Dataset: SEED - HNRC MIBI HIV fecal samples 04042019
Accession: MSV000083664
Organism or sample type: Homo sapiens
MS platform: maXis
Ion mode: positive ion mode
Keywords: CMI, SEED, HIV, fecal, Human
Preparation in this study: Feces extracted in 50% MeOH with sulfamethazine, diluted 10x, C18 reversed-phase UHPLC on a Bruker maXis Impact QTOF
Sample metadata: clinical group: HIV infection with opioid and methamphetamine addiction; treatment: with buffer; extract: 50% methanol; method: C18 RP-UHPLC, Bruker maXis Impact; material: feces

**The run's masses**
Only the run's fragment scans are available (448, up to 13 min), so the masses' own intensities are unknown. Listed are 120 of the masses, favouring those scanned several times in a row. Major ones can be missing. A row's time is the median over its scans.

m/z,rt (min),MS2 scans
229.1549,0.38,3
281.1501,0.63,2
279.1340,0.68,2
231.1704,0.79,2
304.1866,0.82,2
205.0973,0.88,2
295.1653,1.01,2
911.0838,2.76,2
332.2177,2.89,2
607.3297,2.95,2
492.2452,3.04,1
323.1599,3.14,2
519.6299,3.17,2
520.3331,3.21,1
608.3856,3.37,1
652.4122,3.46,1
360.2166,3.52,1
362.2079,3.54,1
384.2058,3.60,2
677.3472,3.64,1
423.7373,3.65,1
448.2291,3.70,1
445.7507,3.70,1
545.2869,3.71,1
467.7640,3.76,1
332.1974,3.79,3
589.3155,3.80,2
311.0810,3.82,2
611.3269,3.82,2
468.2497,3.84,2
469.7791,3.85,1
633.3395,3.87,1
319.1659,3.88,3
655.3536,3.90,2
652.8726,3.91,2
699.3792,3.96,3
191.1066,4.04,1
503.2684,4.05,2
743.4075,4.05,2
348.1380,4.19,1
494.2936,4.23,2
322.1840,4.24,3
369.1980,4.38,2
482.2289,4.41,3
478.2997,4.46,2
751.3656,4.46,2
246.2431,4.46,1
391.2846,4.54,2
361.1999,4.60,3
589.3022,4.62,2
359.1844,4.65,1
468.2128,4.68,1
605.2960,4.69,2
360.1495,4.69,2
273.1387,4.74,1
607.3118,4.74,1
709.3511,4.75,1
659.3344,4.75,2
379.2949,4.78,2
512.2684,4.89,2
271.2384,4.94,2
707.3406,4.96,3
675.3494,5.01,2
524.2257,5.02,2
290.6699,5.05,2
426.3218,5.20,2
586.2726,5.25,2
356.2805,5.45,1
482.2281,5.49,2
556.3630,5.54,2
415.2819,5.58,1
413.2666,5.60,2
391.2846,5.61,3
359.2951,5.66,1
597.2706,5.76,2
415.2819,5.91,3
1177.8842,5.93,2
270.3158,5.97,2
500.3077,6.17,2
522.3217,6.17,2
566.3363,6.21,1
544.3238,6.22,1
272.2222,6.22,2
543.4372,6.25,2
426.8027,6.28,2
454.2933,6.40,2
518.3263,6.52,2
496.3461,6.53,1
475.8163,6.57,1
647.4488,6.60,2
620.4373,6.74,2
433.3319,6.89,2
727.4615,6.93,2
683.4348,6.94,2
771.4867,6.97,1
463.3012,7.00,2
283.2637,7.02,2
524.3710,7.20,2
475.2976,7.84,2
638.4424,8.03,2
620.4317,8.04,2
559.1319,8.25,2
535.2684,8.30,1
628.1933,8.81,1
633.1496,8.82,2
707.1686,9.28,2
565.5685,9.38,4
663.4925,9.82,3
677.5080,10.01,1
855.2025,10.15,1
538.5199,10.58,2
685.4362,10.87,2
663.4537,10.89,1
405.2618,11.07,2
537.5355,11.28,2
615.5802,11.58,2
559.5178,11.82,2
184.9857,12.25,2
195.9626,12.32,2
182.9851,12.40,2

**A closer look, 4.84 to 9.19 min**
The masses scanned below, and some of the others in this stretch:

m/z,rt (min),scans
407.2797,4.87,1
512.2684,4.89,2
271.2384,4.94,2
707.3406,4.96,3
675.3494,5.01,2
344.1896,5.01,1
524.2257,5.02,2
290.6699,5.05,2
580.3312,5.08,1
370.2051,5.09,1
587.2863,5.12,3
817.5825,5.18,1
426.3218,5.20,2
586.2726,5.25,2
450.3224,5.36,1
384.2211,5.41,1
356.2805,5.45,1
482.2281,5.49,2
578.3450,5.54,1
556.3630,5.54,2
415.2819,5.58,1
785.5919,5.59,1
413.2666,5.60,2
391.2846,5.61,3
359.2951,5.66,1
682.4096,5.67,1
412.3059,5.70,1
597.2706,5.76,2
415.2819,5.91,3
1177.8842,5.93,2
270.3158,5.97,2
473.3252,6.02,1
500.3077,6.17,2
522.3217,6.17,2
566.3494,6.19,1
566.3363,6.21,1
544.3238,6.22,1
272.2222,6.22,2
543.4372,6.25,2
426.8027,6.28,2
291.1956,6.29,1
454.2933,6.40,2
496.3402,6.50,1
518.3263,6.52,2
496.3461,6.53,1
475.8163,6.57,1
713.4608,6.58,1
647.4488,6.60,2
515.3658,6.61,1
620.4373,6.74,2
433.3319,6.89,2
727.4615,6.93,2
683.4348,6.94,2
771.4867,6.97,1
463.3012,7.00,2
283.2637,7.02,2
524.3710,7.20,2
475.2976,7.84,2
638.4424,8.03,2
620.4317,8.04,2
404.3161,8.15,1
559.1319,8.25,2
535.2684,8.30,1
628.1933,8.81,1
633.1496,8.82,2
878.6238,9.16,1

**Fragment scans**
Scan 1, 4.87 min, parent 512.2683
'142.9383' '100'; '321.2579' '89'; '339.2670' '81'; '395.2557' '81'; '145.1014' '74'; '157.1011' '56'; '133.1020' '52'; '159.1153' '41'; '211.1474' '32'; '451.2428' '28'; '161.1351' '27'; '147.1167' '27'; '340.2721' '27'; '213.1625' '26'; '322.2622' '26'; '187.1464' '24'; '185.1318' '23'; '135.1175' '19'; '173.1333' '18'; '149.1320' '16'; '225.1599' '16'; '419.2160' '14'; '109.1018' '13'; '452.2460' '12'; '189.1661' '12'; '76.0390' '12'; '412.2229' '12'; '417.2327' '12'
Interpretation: Ion formula probably C26H42NO7S+. Class: Steroids and steroid derivatives.
Assigned peaks: 76.0390 C2H6NO2+; 109.1018 C8H13+; 133.1020 C10H13+; 135.1175 C10H15+; 145.1014 C11H13+; 147.1167 C11H15+; 149.1320 C11H17+; 157.1011 C12H13+; 161.1351 C9H21S+; 173.1333 C13H17+; 185.1318 C14H17+; 189.1661 C11H25S+; 211.1474 C16H19+; 213.1625 C16H21+; 321.2579 C24H33+; 339.2670 C24H35O+; 412.2229 C25H32O5+•; 417.2327 C24H35NO3S+•
Ranked candidates for C26H41NO7S [M+H]+: 13% CC(CCC(=O)NCC(=O)O)C1CCC2C3CC=C4CC(OS(=O)(=O)O)CCC4(C)C3CCC12C; 87% something else

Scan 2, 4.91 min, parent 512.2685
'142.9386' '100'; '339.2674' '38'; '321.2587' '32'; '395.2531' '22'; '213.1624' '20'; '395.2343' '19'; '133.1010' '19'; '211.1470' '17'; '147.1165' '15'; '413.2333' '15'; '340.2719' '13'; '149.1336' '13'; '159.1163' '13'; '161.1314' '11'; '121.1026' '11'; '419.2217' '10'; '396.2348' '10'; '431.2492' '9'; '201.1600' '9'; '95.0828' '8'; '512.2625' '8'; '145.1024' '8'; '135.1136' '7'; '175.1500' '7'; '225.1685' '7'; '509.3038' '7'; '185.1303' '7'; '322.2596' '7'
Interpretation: Ion formula probably C26H42NO7S+.

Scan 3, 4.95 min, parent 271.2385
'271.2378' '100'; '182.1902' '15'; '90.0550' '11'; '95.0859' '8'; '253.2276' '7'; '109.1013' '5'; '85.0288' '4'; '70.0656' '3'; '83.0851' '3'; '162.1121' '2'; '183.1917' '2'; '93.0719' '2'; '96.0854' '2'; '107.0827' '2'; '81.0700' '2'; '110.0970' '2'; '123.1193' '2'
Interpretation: Ion formula probably C15H31N2O2+.
Assigned peaks: 70.0656 C4H8N+; 81.0700 C6H9+; 83.0851 C6H11+; 85.0288 C4H5O2+; 90.0550 C3H8NO2+; 95.0859 C7H11+; 109.1013 C8H13+; 110.0970 C7H12N+; 182.1902 C12H24N+; 253.2276 C15H29N2O+; 271.2378 precursor

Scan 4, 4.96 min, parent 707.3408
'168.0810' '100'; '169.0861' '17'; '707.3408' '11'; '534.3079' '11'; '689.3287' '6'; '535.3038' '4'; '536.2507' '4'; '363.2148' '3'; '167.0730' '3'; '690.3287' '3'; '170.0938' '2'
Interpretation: Ranked ion formulas (unconfirmed): C39H46F3N4O5+ 0.82. Top candidate: [M+H]+ of C39H45F3N4O5. Assuming C39H46F3N4O5+: assigned ions: 689.3287 C39H44F3N4O4+, 534.3079 C33H39F3N3+.

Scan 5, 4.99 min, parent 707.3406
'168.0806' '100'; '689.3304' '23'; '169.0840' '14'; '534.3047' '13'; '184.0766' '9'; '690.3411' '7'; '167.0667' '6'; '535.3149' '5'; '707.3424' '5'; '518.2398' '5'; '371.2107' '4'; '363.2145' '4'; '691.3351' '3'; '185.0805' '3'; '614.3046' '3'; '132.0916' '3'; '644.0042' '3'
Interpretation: Formula C39H45F3N4O5 ([M+H]+), rings plus double bonds: 18. No structure assigned.
Assigned peaks: 168.0806 C12H10N+; 184.0766 C9H11FNO2+; 518.2398 C31H31F3N3O+; 689.3304 C39H44F3N4O4+; 707.3424 precursor

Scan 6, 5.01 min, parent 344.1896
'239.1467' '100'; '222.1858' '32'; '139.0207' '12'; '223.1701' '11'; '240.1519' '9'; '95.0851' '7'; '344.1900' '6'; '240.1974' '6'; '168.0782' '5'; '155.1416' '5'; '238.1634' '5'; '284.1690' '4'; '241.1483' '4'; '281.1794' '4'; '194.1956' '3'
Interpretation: Ion formula probably C17H30NO4S+.
Assigned peaks: 95.0851 C7H11+; 139.0207 C7H7OS+; 222.1858 C14H24NO+; 239.1467 C14H23OS+; 344.1900 precursor

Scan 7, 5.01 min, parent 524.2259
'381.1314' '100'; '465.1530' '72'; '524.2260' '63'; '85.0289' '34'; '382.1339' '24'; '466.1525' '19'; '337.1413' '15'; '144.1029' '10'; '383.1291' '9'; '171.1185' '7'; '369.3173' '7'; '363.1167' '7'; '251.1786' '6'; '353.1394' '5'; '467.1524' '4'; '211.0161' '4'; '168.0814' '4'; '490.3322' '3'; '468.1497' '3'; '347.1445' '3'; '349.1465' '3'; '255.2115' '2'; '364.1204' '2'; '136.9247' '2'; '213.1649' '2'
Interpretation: Ion formula probably C27H35NNaO8+.
Assigned peaks: 85.0289 C4H5O2+; 251.1786 C19H23+; 337.1413 C19H22NaO4+; 353.1394 C21H21O5+; 465.1530 C24H26NaO8+; 524.2260 precursor

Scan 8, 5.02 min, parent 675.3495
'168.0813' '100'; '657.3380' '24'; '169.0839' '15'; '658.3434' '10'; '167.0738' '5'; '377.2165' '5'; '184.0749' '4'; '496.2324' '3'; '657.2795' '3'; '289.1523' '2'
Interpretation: Losses from the precursor: H2O to 657.3380. Low-mass fragments fit 168.0813 C12H10N+.

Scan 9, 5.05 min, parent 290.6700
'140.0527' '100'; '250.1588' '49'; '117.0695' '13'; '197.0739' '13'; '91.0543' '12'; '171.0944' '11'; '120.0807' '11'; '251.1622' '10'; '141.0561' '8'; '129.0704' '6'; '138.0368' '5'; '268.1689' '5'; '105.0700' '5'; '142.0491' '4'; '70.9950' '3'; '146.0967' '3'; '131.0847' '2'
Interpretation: Unknown.

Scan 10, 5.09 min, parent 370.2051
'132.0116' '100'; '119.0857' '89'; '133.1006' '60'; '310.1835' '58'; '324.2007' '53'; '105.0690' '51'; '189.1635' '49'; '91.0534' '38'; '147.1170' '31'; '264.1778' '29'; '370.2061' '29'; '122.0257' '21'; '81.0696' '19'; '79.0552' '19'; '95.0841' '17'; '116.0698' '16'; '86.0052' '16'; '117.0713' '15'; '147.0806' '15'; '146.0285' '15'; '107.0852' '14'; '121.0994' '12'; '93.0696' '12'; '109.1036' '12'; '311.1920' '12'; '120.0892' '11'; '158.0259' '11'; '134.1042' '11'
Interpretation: C19H32NO4S+; most likely C19H31NO4S as [M+H]+. No structure assigned.
Assigned peaks: 81.0696 C6H9+; 86.0052 C3H4NS+; 91.0534 C7H7+; 93.0696 C7H9+; 105.0690 C8H9+; 107.0852 C8H11+; 116.0698 C5H10NO2+; 119.0857 C9H11+; 132.0116 C4H6NO2S+; 133.1006 C10H13+; 147.0806 C10H11O+; 147.1170 C11H15+; 158.0259 C6H8NO2S+; 189.1635 C14H21+; 264.1778 C16H26NS+; 310.1835 C17H28NO2S+; 311.1920 C17H29NO2S+•; 370.2061 precursor

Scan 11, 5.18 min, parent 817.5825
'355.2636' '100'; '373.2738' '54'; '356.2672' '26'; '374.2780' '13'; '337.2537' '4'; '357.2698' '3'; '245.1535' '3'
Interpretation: The ion is C48H81O10+. Class: Steroids and steroid derivatives.
Assigned peaks: 355.2636 C24H35O2+; 373.2738 C24H37O3+

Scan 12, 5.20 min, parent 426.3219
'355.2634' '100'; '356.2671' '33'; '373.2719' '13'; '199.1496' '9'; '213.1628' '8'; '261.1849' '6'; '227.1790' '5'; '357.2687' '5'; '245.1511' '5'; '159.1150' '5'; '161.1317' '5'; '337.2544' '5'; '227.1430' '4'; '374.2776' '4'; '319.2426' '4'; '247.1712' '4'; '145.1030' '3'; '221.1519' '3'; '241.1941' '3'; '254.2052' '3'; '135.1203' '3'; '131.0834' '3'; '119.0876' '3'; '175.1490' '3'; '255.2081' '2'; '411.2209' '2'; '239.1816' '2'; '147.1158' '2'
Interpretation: Likely cholic acid, CC(CCC(=O)O)C1CCC2C3C(O)CC4CC(O)CCC4(C)C3CC(O)C12C or a close isomer (C24H40O5, [M+NH4]+). Class: Steroids and steroid derivatives. A better scan would help confirm this.
Assigned peaks: 161.1317 C12H17+; 213.1628 C16H21+; 227.1430 C16H19O+; 227.1790 C17H23+; 355.2634 C24H35O2+; 373.2719 C24H37O3+
Ranked candidates for C24H40O5 [M+NH4]+: 28% cholic acid, CC(CCC(=O)O)C1CCC2C3C(O)CC4CC(O)CCC4(C)C3CC(O)C12C; 8% avicholic acid, CC(CCC(=O)O)C1C(O)CC2C3C(O)CC4CC(O)CCC4(C)C3CCC21C; 7% 1,3,12-Trihydroxycholan-24-oic acid, CC(CCC(=O)O)C1CCC2C3CCC4CC(O)CC(O)C4(C)C3CC(O)C12C; 5% Cygnocholic acid, CC(CCC(=O)O)C1CC(O)C2C3C(O)CC4CC(O)CCC4(C)C3CCC12C; 5% 1beta,3alpha,7alpha-Trihydroxy-5beta-cholan-24-oic Acid, CC(CCC(=O)O)C1CCC2C3C(O)CC4CC(O)CC(O)C4(C)C3CCC12C; 47% something else

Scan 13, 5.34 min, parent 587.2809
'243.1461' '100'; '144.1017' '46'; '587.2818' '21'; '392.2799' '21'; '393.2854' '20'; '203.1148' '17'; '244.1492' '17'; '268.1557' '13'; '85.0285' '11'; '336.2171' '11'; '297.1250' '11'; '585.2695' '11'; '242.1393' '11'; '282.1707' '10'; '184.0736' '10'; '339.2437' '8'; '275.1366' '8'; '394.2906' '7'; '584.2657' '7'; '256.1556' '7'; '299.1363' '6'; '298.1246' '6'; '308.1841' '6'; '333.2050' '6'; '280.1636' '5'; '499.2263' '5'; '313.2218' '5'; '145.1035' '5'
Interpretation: Low-mass fragments fit 144.1017 C7H14NO2+, 85.0285 C4H5O2+.

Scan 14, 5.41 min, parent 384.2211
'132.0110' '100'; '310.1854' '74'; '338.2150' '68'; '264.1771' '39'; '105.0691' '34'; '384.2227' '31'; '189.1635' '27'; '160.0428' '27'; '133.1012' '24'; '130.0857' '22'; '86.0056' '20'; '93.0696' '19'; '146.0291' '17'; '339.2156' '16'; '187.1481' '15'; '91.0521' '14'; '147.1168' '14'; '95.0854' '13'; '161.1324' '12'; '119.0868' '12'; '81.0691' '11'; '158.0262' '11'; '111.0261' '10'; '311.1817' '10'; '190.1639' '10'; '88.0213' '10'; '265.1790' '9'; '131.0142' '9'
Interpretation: C20H34NO4S+; most likely C20H33NO4S as [M+H]+. No structure assigned.
Assigned peaks: 81.0691 C6H9+; 86.0056 C3H4NS+; 88.0213 C3H6NS+; 93.0696 C7H9+; 95.0854 C7H11+; 105.0691 C8H9+; 111.0261 C6H7S+; 130.0857 C6H12NO2+; 132.0110 C4H6NO2S+; 133.1012 C10H13+; 147.1168 C11H15+; 158.0262 C6H8NO2S+; 160.0428 C6H10NO2S+; 161.1324 C12H17+; 187.1481 C14H19+; 189.1635 C14H21+; 264.1771 C16H26NS+; 338.2150 C19H32NO2S+; 384.2227 precursor

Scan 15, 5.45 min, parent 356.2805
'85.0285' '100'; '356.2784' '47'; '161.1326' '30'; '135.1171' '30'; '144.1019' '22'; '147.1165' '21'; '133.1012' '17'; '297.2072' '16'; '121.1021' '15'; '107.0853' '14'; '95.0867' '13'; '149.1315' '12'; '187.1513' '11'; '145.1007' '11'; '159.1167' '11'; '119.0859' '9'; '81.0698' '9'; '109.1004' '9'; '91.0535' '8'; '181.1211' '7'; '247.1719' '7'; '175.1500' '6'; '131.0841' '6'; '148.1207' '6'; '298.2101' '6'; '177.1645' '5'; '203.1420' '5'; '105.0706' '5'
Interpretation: CAR 13:1, C20H37NO4, [M+H]+; acylcarnitine by its class-specific fragments.
Assigned peaks: 81.0698 C6H9+; 85.0285 C4H5O2+; 91.0535 C7H7+; 105.0706 C8H9+; 107.0853 C8H11+; 109.1004 C8H13+; 119.0859 C9H11+; 133.1012 C10H13+; 135.1171 C10H15+; 144.1019 C7H14NO2+; 145.1007 C11H13+; 147.1165 C11H15+; 149.1315 C11H17+; 159.1167 C12H15+; 161.1326 C12H17+; 177.1645 C13H21+; 181.1211 C11H17O2+; 356.2784 precursor

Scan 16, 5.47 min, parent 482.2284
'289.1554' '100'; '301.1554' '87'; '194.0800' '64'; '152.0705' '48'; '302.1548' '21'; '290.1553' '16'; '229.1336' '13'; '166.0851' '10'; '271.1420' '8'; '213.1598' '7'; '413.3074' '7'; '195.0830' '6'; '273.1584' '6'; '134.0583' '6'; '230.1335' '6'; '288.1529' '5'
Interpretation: C26H32N3O6+; most likely C26H31N3O6 as [M+H]+. No structure assigned.
Assigned peaks: 152.0705 C8H10NO2+; 166.0851 C9H12NO2+; 194.0800 C10H12NO3+; 213.1598 C11H21N2O2+; 229.1336 C14H17N2O+; 273.1584 C16H21N2O2+; 289.1554 C16H21N2O3+; 301.1554 C17H21N2O3+; 302.1548 C21H20NO+

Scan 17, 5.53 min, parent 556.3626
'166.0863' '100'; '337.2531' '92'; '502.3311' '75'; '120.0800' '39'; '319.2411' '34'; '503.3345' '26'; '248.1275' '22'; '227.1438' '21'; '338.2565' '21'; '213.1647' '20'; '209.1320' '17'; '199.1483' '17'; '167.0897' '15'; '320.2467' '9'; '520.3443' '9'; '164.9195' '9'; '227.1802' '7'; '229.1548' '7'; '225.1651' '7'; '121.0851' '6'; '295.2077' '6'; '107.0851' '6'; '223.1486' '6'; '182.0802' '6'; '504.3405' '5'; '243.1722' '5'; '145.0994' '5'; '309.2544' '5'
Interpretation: Phe-CA, C33H49NO6, [M+H]+, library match (level 2). SMILES C(c1ccccc1)C(NC(=O)CCC(C)C1CCC2C3C(O)CC4CC(O)CCC4(C)C3CC(O)C12C)C(=O)O A positional isomer or stereoisomer could give the same spectrum.
Assigned peaks: 107.0851 C8H11+; 120.0800 C8H10N+ phenylalanine immonium; 166.0863 C9H12NO2+; 199.1483 C15H19+; 209.1320 C16H17+; 223.1486 C17H19+; 248.1275 C14H18NO3+; 319.2411 C24H31+; 337.2531 C24H33O+; 502.3311 C33H44NO3+

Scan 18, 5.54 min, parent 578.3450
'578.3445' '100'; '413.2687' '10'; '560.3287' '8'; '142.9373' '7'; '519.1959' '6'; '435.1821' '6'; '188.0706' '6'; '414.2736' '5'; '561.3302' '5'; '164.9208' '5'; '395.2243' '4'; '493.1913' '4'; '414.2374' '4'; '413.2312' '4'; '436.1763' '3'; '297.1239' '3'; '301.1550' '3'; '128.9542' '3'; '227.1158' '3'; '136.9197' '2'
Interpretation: Elutes with scan 17, and together they fit one molecule, C33H49NO6, as [M+H]+ there and [M+Na]+ here. Likely Phe-CA, CC(CCC(=O)NC(Cc1ccccc1)C(=O)O)C1CCC2C3C(O)CC4CC(O)CCC4(C)C3CC(O)C12C or a close isomer (C33H49NO6, [M+Na]+).

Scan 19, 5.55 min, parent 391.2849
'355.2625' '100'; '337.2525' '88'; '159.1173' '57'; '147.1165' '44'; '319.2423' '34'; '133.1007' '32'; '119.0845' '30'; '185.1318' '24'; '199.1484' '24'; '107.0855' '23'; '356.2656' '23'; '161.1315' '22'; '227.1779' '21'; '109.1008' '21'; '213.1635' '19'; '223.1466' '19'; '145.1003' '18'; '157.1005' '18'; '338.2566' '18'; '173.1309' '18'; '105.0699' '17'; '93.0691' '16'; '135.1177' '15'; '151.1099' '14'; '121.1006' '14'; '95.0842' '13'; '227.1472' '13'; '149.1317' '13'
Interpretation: The ion is C24H39O4+. Class: Steroids and steroid derivatives. May be an in-source fragment.
Assigned peaks: 93.0691 C7H9+; 105.0699 C8H9+; 107.0855 C8H11+; 109.1008 C8H13+; 119.0845 C9H11+; 121.1006 C9H13+; 133.1007 C10H13+; 145.1003 C11H13+; 147.1165 C11H15+; 149.1317 C11H17+; 157.1005 C12H13+; 159.1173 C12H15+; 161.1315 C12H17+; 185.1318 C14H17+; 199.1484 C15H19+; 213.1635 C16H21+; 319.2423 C24H31+; 337.2525 C24H33O+; 355.2625 C24H35O2+

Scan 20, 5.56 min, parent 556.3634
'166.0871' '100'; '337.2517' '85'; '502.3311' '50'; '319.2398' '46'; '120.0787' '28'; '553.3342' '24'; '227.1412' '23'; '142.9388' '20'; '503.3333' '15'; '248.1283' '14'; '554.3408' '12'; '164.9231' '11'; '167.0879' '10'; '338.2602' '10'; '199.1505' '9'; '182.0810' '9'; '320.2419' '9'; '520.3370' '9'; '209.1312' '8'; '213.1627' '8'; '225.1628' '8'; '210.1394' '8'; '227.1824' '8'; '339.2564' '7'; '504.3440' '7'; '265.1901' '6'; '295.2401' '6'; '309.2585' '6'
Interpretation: The ion is C33H50NO6+. A better scan would help confirm this.

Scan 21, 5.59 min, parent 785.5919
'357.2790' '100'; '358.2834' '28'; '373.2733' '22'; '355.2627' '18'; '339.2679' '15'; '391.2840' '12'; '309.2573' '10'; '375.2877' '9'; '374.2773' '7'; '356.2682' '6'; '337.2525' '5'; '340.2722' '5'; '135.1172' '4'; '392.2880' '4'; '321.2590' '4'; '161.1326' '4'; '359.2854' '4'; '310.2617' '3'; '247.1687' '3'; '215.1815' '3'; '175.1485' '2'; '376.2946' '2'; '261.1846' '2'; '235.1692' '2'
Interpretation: The ion is C48H81O8+. Class: Steroids and steroid derivatives.
Assigned peaks: 135.1172 C10H15+; 309.2573 C23H33+; 337.2525 C24H33O+; 339.2679 C24H35O+; 355.2627 C24H35O2+; 357.2790 C24H37O2+; 373.2733 C24H37O3+; 375.2877 C24H39O3+; 391.2840 C24H39O4+

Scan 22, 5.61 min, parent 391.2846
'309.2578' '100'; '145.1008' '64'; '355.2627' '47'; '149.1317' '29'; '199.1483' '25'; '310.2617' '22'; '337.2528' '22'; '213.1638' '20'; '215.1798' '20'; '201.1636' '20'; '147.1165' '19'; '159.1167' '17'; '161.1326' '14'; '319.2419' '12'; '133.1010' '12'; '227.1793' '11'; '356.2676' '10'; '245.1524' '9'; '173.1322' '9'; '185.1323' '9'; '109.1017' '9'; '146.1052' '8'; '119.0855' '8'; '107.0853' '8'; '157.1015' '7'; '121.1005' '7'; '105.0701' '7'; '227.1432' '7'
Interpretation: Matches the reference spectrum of 12-Ketolithocholic acid. Formula C24H38O4, ion [M+H]+, structure CC(CCC(=O)O)C1CCC2C3CCC4CC(O)CCC4(C)C3CC(=O)C12C. (Steroids and steroid derivatives).
Assigned peaks: 105.0701 C8H9+; 107.0853 C8H11+; 109.1017 C8H13+; 119.0855 C9H11+; 121.1005 C9H13+; 133.1010 C10H13+; 145.1008 C11H13+; 147.1165 C11H15+; 149.1317 C11H17+; 157.1015 C12H13+; 159.1167 C12H15+; 161.1326 C12H17+; 173.1322 C13H17+; 185.1323 C14H17+; 199.1483 C15H19+; 201.1636 C15H21+; 213.1638 C16H21+; 215.1798 C16H23+; 227.1793 C17H23+; 245.1524 C16H21O2+; 309.2578 C23H33+; 319.2419 C24H31+; 337.2528 C24H33O+; 355.2627 C24H35O2+

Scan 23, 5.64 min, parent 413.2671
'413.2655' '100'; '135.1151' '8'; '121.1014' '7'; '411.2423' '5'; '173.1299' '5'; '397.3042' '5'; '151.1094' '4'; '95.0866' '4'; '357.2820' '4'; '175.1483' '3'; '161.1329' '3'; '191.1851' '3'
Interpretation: Elutes with scan 22, and together they fit one molecule, C24H38O4, as [M+H]+ there and [M+Na]+ here. The ion is then C24H38NaO4+.
Assigned peaks: 121.1014 C9H13+; 151.1094 C8H16NaO+; 161.1329 C12H17+; 175.1483 C13H19+; 413.2655 precursor
Ranked candidates for C24H38O4 [M+Na]+: 46% Apocholic acid, CC(CCC(=O)O)C1CCC2=C3CCC4CC(O)CCC4(C)C3CC(O)C21C; 4% CCC=CC=CC=CCCCCCCCCC1(C)CC2(C)OC(=O)CC2OO1; 50% something else

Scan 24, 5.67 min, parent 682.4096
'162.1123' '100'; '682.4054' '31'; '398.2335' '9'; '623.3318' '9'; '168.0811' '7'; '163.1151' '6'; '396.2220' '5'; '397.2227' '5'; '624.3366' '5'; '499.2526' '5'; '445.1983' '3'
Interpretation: Low-mass fragments fit 168.0811 C12H10N+, 162.1123 C7H16NO3+.

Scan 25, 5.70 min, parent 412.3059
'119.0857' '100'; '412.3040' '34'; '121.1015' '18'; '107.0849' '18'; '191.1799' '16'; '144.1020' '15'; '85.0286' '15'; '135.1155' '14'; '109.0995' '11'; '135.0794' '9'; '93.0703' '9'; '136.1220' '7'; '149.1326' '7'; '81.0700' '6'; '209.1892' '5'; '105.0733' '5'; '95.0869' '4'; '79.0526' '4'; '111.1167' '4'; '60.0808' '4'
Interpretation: The ion is C23H42NO5+.
Assigned peaks: 81.0700 C6H9+; 85.0286 C4H5O2+; 93.0703 C7H9+; 107.0849 C8H11+; 119.0857 C9H11+; 121.1015 C9H13+; 135.0794 C9H11O+; 144.1020 C7H14NO2+; 149.1326 C11H17+; 191.1799 C14H23+; 209.1892 C14H25O+; 412.3040 precursor

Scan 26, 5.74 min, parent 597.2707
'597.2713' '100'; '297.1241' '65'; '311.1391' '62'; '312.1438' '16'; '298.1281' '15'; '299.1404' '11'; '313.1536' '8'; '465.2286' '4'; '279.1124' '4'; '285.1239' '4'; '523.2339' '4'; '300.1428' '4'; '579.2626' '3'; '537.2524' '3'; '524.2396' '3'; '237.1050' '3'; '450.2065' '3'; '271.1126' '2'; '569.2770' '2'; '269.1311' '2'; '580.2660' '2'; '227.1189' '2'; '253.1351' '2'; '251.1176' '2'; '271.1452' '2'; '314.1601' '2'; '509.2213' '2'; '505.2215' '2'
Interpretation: C34H37N4O6+; most likely C34H36N4O6 as [M+H]+. No structure assigned. Class: Tetrapyrroles and derivatives.
Assigned peaks: 279.1124 C17H15N2O2+; 285.1239 C16H17N2O3+; 297.1241 C17H17N2O3+; 299.1404 C20H17N3+•; 311.1391 C18H19N2O3+; 313.1536 C18H21N2O3+; 465.2286 C29H29N4O2+; 523.2339 C31H31N4O4+; 597.2713 precursor
Ranked candidates for C34H36N4O6 [M+H]+: 5% C=CC1=C(C)C(C=c2[nH]c(=Cc3[nH]c(C=C4NC(=O)C(C)=C4C=C)c(C)c3CCC(=O)O)c(CCC(=O)OC)c2C)=NC1=O (in silico); 5% C=CC1=C(C)C(C=c2[nH]c(=Cc3[nH]c(C=C4NC(=O)C(C)=C4C=C)c(C)c3CCC(=O)OC)c(CCC(=O)O)c2C)=NC1=O (in silico); 90% something else

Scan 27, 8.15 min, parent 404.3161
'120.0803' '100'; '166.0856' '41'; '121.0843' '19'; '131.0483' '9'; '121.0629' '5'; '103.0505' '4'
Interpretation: Likely Phe-C16:0, CCCCCCCCCCCCCCCC(=O)NC(Cc1ccccc1)C(=O)O or a close isomer (C25H41NO3, [M+H]+). Class: Carboxylic acids and derivatives.
Assigned peaks: 120.0803 C8H10N+; 131.0483 C9H7O+; 166.0856 C9H12NO2+

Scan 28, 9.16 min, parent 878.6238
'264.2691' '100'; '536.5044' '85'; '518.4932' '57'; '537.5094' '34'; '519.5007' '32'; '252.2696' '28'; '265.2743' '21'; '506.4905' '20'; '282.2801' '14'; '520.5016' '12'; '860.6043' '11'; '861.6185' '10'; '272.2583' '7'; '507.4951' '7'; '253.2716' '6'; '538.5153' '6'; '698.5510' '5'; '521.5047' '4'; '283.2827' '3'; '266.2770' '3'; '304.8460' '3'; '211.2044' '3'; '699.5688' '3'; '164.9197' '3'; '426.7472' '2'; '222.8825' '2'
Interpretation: A weak lead: Hex2Cer 34:1;O3, C46H87NO14, [M+H]+.
Assigned peaks: 264.2691 C18H34N+; 272.2583 C16H34NO2+; 506.4905 C33H64NO2+; 518.4932 C34H64NO2+; 536.5044 C34H66NO3+

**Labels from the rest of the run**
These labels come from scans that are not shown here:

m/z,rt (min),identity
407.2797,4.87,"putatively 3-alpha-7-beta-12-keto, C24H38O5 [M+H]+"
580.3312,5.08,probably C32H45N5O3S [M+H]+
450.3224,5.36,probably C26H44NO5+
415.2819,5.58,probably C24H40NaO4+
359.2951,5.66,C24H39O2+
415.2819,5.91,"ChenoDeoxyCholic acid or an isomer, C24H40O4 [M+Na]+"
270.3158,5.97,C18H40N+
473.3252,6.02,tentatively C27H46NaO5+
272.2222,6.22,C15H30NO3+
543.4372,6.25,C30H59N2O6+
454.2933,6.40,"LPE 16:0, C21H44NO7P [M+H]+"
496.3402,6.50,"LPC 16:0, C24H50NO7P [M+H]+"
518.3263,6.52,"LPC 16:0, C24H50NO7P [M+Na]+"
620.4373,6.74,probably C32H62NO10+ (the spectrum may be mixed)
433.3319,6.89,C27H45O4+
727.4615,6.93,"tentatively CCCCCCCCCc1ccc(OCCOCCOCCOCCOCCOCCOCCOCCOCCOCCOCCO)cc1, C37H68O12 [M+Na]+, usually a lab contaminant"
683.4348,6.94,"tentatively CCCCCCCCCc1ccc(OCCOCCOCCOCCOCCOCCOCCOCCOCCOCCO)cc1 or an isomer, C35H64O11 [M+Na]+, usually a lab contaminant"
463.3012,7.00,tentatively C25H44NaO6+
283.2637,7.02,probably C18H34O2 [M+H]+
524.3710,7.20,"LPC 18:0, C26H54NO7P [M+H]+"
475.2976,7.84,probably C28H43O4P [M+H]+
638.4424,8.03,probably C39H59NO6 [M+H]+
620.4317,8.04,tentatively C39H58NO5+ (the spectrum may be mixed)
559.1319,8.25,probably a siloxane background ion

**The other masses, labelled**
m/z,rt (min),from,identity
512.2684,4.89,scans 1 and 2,tentatively C26H42NO7S+
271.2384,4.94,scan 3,tentatively C15H31N2O2+
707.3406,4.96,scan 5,probably C39H45F3N4O5 [M+H]+
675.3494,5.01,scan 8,unlabelled
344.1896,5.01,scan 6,tentatively C17H30NO4S+
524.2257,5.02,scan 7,tentatively C27H35NNaO8+
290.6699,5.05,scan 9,unlabelled
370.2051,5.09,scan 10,probably C19H31NO4S [M+H]+
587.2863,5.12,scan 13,unlabelled
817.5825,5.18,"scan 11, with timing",probably [2M+H]+ of the molecule that gives 426.3218 (likely cholic acid or an isomer)
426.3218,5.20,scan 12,"likely cholic acid or an isomer, C24H40O5 [M+NH4]+"
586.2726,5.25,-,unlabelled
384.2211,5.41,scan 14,probably C20H33NO4S [M+H]+
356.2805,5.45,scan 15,"CAR 13:1, C20H37NO4 [M+H]+"
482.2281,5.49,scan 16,probably C26H31N3O6 [M+H]+
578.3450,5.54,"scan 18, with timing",probably [M+Na]+ of the molecule that gives 556.3630 (putatively Phe-CA)
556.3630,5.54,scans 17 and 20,"putatively Phe-CA, C33H49NO6 [M+H]+"
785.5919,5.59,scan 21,C48H81O8+
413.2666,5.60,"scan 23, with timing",probably [M+Na]+ of the molecule that gives 391.2846 (putatively 12-Ketolithocholic acid)
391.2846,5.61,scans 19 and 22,"putatively 12-Ketolithocholic acid, C24H38O4 [M+H]+"
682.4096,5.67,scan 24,unlabelled
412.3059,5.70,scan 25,C23H42NO5+
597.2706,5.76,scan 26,probably C34H36N4O6 [M+H]+
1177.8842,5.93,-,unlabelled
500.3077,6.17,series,"likely a PEG-type polymer or detergent, one of a series 44.026 Da apart in neutral mass"
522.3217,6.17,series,"likely a PEG-type polymer or detergent, one of a series 44.026 Da apart in neutral mass"
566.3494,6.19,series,"likely a PEG-type polymer or detergent, one of a series 44.026 Da apart in neutral mass"
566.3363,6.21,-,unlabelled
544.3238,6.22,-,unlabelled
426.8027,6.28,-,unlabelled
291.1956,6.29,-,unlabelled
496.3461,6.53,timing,probably [M+H]+ of the molecule that gives 518.3263 (LPC 16:0)
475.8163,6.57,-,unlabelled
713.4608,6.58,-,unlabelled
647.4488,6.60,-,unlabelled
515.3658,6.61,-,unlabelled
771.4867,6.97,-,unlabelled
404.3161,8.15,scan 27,"likely Phe-C16:0 or an isomer, C25H41NO3 [M+H]+"
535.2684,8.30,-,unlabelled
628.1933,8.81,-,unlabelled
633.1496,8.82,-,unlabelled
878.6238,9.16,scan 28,"tentatively Hex2Cer 34:1;O3, C46H87NO14 [M+H]+"

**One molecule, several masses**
- At 5.20 min, 2 masses probably come from one molecule, likely cholic acid or an isomer (C24H40O5): 426.3218 [M+NH4]+ and 817.5825 [2M+H]+.
- At 5.54 min, 2 masses probably come from one molecule, putatively Phe-CA (C33H49NO6): 556.3630 [M+H]+ and 578.3450 [M+Na]+.
- At 5.61 min, 2 masses probably come from one molecule, putatively 12-Ketolithocholic acid (C24H38O4): 391.2846 [M+H]+ and 413.2666 [M+Na]+.
- At 6.52 min, 2 masses probably come from one molecule, LPC 16:0 (C24H50NO7P): 518.3263 [M+Na]+ and 496.3461 [M+H]+.